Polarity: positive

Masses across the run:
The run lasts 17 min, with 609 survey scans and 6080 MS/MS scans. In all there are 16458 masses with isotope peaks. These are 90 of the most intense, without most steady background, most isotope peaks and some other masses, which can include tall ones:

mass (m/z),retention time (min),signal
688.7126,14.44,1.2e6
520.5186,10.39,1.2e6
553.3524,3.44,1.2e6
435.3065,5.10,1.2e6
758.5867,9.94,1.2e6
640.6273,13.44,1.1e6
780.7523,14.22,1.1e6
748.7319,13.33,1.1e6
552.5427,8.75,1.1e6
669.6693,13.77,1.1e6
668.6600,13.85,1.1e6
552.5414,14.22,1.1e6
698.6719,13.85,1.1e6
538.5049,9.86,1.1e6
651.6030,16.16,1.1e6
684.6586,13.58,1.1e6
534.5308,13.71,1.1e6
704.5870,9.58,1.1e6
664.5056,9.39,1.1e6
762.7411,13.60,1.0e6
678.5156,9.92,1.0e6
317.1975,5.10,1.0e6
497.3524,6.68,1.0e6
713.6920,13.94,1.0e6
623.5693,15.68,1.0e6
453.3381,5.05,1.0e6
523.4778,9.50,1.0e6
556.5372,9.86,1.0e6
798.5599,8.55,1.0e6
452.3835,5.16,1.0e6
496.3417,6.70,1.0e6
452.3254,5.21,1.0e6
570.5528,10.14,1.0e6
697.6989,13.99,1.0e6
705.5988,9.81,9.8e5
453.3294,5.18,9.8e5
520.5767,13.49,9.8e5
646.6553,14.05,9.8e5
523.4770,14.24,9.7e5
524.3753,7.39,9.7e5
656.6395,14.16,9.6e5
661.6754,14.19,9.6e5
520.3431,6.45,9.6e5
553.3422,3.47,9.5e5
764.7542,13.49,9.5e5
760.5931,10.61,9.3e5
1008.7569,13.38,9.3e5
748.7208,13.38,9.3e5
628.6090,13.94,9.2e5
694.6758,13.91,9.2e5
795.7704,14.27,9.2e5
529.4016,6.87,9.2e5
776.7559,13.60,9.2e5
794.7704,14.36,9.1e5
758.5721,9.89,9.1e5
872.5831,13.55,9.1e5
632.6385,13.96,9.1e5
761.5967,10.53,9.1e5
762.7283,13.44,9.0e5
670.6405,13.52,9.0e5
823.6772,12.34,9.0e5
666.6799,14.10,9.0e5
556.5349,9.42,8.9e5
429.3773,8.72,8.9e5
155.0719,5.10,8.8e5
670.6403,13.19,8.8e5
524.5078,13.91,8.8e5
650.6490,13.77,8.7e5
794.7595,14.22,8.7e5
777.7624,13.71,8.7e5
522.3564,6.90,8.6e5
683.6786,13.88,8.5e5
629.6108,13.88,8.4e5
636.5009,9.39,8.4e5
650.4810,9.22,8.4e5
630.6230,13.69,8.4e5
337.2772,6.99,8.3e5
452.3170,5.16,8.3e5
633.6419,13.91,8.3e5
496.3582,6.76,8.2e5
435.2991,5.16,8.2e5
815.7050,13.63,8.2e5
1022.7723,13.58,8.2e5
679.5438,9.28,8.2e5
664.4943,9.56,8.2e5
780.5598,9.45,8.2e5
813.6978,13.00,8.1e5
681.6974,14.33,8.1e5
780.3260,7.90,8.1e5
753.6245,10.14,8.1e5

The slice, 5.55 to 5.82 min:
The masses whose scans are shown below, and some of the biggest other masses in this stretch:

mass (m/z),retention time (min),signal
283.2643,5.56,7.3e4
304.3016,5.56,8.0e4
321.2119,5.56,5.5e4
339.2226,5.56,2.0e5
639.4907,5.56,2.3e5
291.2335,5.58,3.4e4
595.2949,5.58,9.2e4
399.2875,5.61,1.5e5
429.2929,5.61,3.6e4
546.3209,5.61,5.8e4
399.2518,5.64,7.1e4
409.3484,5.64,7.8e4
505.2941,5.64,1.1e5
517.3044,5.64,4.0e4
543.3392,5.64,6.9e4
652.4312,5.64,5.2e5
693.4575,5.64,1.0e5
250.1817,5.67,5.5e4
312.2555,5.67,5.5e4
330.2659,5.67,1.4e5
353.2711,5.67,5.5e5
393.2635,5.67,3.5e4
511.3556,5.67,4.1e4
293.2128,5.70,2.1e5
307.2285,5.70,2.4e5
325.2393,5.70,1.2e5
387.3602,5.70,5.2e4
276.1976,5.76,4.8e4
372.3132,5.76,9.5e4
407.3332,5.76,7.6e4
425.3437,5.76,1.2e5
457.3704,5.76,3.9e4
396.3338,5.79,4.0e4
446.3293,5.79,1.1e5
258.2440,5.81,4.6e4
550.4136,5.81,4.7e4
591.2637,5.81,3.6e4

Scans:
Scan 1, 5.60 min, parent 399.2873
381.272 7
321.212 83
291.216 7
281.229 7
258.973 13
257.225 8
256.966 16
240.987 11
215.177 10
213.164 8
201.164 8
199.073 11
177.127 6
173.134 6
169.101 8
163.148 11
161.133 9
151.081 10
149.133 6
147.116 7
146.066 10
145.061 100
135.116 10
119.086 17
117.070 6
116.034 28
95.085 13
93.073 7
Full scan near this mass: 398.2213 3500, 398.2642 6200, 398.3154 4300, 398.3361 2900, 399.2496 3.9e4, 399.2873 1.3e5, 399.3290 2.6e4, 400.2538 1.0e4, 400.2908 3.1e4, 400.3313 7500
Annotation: Small ions: 173.134 C13H17+, 163.148 C12H19+, 161.133 C12H17+, 149.133 C11H17+, 145.061 C5H9N2O3+, 119.086 C9H11+, 117.070 C9H9+, 116.034 C4H6NO3+, 95.085 C7H11+. Formula: undetermined. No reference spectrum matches.

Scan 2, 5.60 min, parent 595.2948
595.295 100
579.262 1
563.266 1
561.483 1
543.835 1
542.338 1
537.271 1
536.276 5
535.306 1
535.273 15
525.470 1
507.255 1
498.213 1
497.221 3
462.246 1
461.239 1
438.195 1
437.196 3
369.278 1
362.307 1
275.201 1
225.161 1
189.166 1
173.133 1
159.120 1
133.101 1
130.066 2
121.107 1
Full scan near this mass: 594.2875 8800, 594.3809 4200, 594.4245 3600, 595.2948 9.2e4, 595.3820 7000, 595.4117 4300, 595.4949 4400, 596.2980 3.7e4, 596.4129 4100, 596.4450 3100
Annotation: Precursor loses C2H4O2 to 535.273. Small ions: 173.133 C13H17+, 133.101 C10H13+, 130.066 C9H8N+. Formula: undetermined. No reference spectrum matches.

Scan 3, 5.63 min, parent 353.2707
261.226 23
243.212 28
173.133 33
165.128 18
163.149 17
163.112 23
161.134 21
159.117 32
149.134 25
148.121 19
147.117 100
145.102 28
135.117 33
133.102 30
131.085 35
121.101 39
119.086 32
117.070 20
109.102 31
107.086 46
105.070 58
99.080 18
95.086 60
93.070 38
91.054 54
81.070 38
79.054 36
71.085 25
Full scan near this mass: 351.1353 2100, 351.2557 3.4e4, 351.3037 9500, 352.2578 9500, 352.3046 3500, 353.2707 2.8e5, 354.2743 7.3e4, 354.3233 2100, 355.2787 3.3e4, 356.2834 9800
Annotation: Probably MG 18:3, C21H36O4, as [M+H]+.
Assigned peaks: m/z 243.212 C18H27+ | m/z 173.133 C13H17+ | m/z 165.128 C11H17O+ | m/z 163.149 C12H19+ | m/z 163.112 C11H15O+ | m/z 161.134 C12H17+ | m/z 159.117 C12H15+ | m/z 149.134 C11H17+ | m/z 147.117 C11H15+ | m/z 145.102 C11H13+ | m/z 135.117 C10H15+ | m/z 133.102 C10H13+ | m/z 131.085 C10H11+ | m/z 121.101 C9H13+ | m/z 119.086 C9H11+ | m/z 117.070 C9H9+ | m/z 109.102 C8H13+ | m/z 107.086 C8H11+ | m/z 105.070 C8H9+ | m/z 99.080 C6H11O+ | m/z 95.086 C7H11+ | m/z 93.070 C7H9+ | m/z 91.054 C7H7+ | m/z 81.070 C6H9+ | m/z 79.054 C6H7+ | m/z 71.085 C5H11+

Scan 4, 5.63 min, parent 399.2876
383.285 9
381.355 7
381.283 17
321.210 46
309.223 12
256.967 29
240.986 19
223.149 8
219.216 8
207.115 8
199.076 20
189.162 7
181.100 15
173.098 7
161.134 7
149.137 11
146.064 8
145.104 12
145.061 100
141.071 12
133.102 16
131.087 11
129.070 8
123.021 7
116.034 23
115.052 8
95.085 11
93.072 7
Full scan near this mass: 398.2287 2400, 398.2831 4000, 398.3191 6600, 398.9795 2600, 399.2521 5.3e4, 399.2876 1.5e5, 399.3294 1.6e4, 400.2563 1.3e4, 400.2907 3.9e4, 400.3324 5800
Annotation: Small ions: 161.134 C12H17+, 141.071 C11H9+, 133.102 C10H13+, 129.070 C10H9+, 116.034 C4H6NO3+, 95.085 C7H11+. Formula: undetermined. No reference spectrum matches.

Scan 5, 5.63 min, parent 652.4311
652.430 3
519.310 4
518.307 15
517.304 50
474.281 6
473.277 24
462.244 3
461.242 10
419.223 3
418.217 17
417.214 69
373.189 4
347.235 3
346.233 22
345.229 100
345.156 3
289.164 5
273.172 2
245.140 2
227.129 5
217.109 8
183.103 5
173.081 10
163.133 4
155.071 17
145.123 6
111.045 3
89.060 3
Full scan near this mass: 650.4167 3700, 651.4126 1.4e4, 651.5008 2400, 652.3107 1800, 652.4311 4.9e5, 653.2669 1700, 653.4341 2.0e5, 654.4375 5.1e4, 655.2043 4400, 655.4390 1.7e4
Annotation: Likely formula C32H58O12 ([M+NH4]+, ion C32H62NO12+).

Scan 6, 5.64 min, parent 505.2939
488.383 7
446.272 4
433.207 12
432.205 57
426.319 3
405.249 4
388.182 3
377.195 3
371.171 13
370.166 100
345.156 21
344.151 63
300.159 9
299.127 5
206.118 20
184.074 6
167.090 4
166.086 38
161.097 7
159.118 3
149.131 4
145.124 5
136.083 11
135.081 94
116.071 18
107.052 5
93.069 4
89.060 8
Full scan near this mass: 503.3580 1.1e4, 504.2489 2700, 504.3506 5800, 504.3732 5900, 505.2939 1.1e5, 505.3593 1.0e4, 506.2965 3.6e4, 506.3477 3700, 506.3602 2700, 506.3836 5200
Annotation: Small ions: 145.124 C8H17O2+, 116.071 C5H10NO2+, 89.060 C4H9O2+. Formula: undetermined. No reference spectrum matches.

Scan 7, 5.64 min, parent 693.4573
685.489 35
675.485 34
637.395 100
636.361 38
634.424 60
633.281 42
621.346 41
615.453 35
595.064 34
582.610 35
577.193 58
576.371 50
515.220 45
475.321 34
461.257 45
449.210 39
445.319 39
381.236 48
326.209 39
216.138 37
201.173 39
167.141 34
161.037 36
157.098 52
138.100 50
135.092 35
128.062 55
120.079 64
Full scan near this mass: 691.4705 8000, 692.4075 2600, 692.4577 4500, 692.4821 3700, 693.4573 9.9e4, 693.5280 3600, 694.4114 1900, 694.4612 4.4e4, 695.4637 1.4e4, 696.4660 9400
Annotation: Best ion formula, uncertain: C34H65N2O12+. This ion alone may not settle the call.

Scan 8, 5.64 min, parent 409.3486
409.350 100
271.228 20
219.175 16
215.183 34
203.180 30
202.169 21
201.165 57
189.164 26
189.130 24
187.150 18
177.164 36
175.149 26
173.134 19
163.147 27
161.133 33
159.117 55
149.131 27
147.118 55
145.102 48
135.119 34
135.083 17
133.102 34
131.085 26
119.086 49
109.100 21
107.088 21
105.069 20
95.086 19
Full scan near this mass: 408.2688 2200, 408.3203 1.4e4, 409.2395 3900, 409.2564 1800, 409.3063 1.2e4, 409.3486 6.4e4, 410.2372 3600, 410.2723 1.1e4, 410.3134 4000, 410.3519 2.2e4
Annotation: The ion is C29H45O+.
Assigned peaks: m/z 409.350 C29H45O+ (precursor) | m/z 219.175 C15H23O+ | m/z 203.180 C15H23+ | m/z 201.165 C15H21+ | m/z 189.164 C14H21+ | m/z 177.164 C13H21+ | m/z 175.149 C13H19+ | m/z 173.134 C13H17+ | m/z 161.133 C12H17+ | m/z 159.117 C12H15+ | m/z 147.118 C11H15+ | m/z 145.102 C11H13+ | m/z 133.102 C10H13+ | m/z 131.085 C10H11+ | m/z 119.086 C9H11+ | m/z 105.069 C8H9+ | m/z 95.086 C7H11+

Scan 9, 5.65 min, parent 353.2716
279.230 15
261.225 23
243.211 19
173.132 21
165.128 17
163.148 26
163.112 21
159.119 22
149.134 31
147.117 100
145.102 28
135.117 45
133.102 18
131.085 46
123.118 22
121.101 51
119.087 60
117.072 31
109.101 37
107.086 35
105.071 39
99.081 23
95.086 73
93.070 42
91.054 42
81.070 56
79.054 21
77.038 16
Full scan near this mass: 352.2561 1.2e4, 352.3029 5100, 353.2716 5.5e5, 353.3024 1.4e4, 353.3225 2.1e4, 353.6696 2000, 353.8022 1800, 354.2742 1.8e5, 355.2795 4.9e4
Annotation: Likely formula C21H38O5 ([M+H-H2O]+, ion C21H37O4+).
Assigned peaks: m/z 243.211 C18H27+ | m/z 165.128 C11H17O+ | m/z 163.148 C12H19+ | m/z 163.112 C11H15O+ | m/z 149.134 C11H17+ | m/z 147.117 C11H15+ | m/z 145.102 C11H13+ | m/z 135.117 C10H15+ | m/z 133.102 C10H13+ | m/z 131.085 C10H11+ | m/z 123.118 C9H15+ | m/z 121.101 C9H13+ | m/z 119.087 C9H11+ | m/z 109.101 C8H13+ | m/z 107.086 C8H11+ | m/z 105.071 C8H9+ | m/z 99.081 C6H11O+ | m/z 95.086 C7H11+ | m/z 93.070 C7H9+ | m/z 91.054 C7H7+ | m/z 81.070 C6H9+ | m/z 79.054 C6H7+

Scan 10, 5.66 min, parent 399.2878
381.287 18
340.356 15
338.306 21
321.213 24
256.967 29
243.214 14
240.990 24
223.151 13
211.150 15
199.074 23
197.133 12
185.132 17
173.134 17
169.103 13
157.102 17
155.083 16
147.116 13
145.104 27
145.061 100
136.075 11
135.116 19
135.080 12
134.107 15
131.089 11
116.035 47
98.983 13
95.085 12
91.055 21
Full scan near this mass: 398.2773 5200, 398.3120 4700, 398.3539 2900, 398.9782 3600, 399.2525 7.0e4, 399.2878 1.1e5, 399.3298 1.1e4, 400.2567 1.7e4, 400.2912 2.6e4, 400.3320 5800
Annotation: Small ions: 173.134 C13H17+, 169.103 C13H13+, 157.102 C12H13+, 145.061 C5H9N2O3+, 116.035 C4H6NO3+, 91.055 C7H7+. Formula candidates: C21H39N2O5+ 0.17. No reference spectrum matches.

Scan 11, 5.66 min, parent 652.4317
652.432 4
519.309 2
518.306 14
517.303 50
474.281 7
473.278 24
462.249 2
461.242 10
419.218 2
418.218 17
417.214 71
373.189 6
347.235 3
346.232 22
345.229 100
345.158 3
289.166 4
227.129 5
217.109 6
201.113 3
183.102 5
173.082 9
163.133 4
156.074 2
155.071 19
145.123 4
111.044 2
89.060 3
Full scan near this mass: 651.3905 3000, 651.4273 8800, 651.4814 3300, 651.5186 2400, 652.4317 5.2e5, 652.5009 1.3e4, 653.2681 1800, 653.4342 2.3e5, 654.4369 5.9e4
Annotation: Likely formula C32H58O12 ([M+NH4]+, ion C32H62NO12+).

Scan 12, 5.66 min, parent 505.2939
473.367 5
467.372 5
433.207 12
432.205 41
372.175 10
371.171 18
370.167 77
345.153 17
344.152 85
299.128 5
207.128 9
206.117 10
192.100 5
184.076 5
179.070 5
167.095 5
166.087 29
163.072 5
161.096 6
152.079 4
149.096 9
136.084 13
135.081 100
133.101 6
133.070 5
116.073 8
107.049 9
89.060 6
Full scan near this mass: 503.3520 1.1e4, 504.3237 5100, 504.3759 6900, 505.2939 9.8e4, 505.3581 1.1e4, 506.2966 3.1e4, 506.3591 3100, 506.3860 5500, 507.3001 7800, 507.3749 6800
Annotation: Small ions: 135.081 C9H11O+, 133.101 C10H13+, 89.060 C4H9O2+. Formula: undetermined. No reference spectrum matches.

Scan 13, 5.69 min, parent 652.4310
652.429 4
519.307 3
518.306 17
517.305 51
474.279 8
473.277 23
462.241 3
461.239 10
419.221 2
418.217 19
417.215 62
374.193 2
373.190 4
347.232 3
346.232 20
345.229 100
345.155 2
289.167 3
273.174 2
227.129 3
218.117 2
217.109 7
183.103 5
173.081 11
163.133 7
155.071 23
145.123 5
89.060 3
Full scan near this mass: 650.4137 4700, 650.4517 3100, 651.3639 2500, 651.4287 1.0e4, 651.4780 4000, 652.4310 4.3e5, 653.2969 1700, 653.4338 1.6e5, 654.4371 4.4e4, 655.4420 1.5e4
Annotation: Likely formula C32H58O12 ([M+NH4]+, ion C32H62NO12+).

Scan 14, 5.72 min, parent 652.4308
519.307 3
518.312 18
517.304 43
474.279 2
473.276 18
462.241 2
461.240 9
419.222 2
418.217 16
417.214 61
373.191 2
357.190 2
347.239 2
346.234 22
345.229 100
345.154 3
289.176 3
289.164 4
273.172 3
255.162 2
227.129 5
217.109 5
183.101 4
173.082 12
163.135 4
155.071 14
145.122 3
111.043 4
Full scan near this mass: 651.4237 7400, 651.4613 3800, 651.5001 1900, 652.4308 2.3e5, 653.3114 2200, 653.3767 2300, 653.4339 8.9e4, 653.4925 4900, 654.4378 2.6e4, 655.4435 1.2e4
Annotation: Likely formula C32H58O12 ([M+NH4]+, ion C32H62NO12+).

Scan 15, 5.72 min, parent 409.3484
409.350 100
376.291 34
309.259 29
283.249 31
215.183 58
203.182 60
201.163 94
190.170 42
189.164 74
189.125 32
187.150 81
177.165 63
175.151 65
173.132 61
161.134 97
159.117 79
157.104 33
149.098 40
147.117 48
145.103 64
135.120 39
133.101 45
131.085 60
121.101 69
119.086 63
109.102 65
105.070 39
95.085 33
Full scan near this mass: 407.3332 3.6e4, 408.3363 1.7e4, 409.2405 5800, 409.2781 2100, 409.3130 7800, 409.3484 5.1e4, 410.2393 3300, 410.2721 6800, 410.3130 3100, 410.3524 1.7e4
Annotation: The ion is C29H45O+.
Assigned peaks: m/z 409.350 C29H45O+ (precursor) | m/z 309.259 C23H33+ | m/z 189.164 C14H21+ | m/z 187.150 C14H19+ | m/z 177.165 C13H21+ | m/z 159.117 C12H15+ | m/z 149.098 C10H13O+ | m/z 147.117 C11H15+ | m/z 133.101 C10H13+ | m/z 131.085 C10H11+ | m/z 121.101 C9H13+ | m/z 119.086 C9H11+ | m/z 109.102 C8H13+ | m/z 105.070 C8H9+ | m/z 95.085 C7H11+

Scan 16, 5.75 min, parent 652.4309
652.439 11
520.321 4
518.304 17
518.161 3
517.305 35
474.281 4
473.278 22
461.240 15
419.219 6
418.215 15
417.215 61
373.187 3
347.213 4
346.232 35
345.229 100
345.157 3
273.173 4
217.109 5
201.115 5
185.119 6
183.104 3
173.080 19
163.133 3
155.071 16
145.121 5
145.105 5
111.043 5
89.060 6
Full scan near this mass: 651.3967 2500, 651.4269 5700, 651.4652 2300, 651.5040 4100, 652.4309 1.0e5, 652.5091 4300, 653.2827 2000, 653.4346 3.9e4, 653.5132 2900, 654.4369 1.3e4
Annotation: Likely formula C32H58O12 ([M+NH4]+, ion C32H62NO12+). Class: Carboxylic acids and derivatives.
Structure candidates for C32H58O12 [M+NH4]+, most likely first: CCCCOCCOCCOC(=O)CCCCC(=O)OCCCCOC(=O)CCCCC(=O)OCCOCCOCCCC (in silico), p=15% | CC(C)COCCOCCOC(=O)CCCCC(=O)OCCCCOC(=O)CCCCC(=O)OCCOCCOCC(C)C (in silico), p=3% | other, p=82%
Assigned peaks: m/z 345.229 C18H33O6+ | m/z 217.109 C10H17O5+ | m/z 185.119 C10H17O3+ | m/z 173.080 C8H13O4+ | m/z 155.071 C8H11O3+ | m/z 89.060 C4H9O2+

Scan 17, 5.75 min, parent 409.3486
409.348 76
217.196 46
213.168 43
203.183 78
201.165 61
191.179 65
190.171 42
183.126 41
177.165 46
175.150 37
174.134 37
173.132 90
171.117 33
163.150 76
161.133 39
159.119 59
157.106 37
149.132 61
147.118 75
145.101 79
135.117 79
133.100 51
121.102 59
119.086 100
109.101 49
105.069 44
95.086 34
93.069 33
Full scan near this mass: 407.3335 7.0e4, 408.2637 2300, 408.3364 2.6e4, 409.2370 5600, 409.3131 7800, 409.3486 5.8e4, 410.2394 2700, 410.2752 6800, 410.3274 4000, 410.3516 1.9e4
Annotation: Best ion formula, uncertain: C29H45O+.
Assigned peaks: m/z 409.348 C29H45O+ (precursor) | m/z 217.196 C16H25+ | m/z 201.165 C15H21+ | m/z 191.179 C14H23+ | m/z 190.171 C14H22+• | m/z 177.165 C13H21+ | m/z 175.150 C13H19+ | m/z 173.132 C13H17+ | m/z 171.117 C13H15+ | m/z 163.150 C12H19+ | m/z 161.133 C12H17+ | m/z 147.118 C11H15+ | m/z 145.101 C11H13+ | m/z 135.117 C10H15+ | m/z 121.102 C9H13+ | m/z 119.086 C9H11+ | m/z 109.101 C8H13+ | m/z 95.086 C7H11+

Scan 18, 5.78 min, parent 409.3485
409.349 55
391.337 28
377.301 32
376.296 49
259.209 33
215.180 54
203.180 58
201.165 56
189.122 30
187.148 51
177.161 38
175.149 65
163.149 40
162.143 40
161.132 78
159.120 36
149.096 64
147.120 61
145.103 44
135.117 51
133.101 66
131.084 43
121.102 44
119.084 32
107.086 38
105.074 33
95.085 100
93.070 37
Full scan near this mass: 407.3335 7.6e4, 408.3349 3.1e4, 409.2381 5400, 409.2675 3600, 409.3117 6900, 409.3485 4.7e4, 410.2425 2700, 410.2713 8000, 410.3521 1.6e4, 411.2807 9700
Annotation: The ion is C29H45O+.
Assigned peaks: m/z 409.349 C29H45O+ (precursor) | m/z 391.337 C29H43+ loss of H2O | m/z 215.180 C16H23+ | m/z 203.180 C15H23+ | m/z 201.165 C15H21+ | m/z 187.148 C14H19+ | m/z 175.149 C13H19+ | m/z 163.149 C12H19+ | m/z 161.132 C12H17+ | m/z 149.096 C10H13O+ | m/z 135.117 C10H15+ | m/z 133.101 C10H13+ | m/z 121.102 C9H13+ | m/z 107.086 C8H11+ | m/z 95.085 C7H11+ | m/z 93.070 C7H9+

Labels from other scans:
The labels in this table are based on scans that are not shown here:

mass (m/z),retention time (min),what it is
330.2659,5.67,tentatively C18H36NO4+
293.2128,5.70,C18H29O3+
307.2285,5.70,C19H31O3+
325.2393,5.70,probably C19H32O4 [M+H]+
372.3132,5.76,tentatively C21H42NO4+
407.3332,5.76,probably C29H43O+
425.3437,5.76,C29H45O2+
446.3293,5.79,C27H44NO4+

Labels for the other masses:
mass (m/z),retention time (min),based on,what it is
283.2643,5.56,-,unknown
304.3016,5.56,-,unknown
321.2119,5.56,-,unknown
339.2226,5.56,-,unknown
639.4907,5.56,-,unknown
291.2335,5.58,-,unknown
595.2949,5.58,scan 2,unknown
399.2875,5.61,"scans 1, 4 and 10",unknown
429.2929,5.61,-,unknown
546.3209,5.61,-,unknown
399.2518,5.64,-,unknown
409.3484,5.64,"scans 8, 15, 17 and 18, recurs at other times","C29H45O+ (perhaps background, or a peak's tail)"
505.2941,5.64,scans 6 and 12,unknown
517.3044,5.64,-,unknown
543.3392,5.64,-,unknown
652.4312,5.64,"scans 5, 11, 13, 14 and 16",probably C32H58O12 [M+NH4]+
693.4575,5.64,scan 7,tentatively C34H65N2O12+
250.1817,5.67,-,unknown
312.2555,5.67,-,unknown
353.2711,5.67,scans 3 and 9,"likely MG 18:3, C21H36O4 [M+H]+"
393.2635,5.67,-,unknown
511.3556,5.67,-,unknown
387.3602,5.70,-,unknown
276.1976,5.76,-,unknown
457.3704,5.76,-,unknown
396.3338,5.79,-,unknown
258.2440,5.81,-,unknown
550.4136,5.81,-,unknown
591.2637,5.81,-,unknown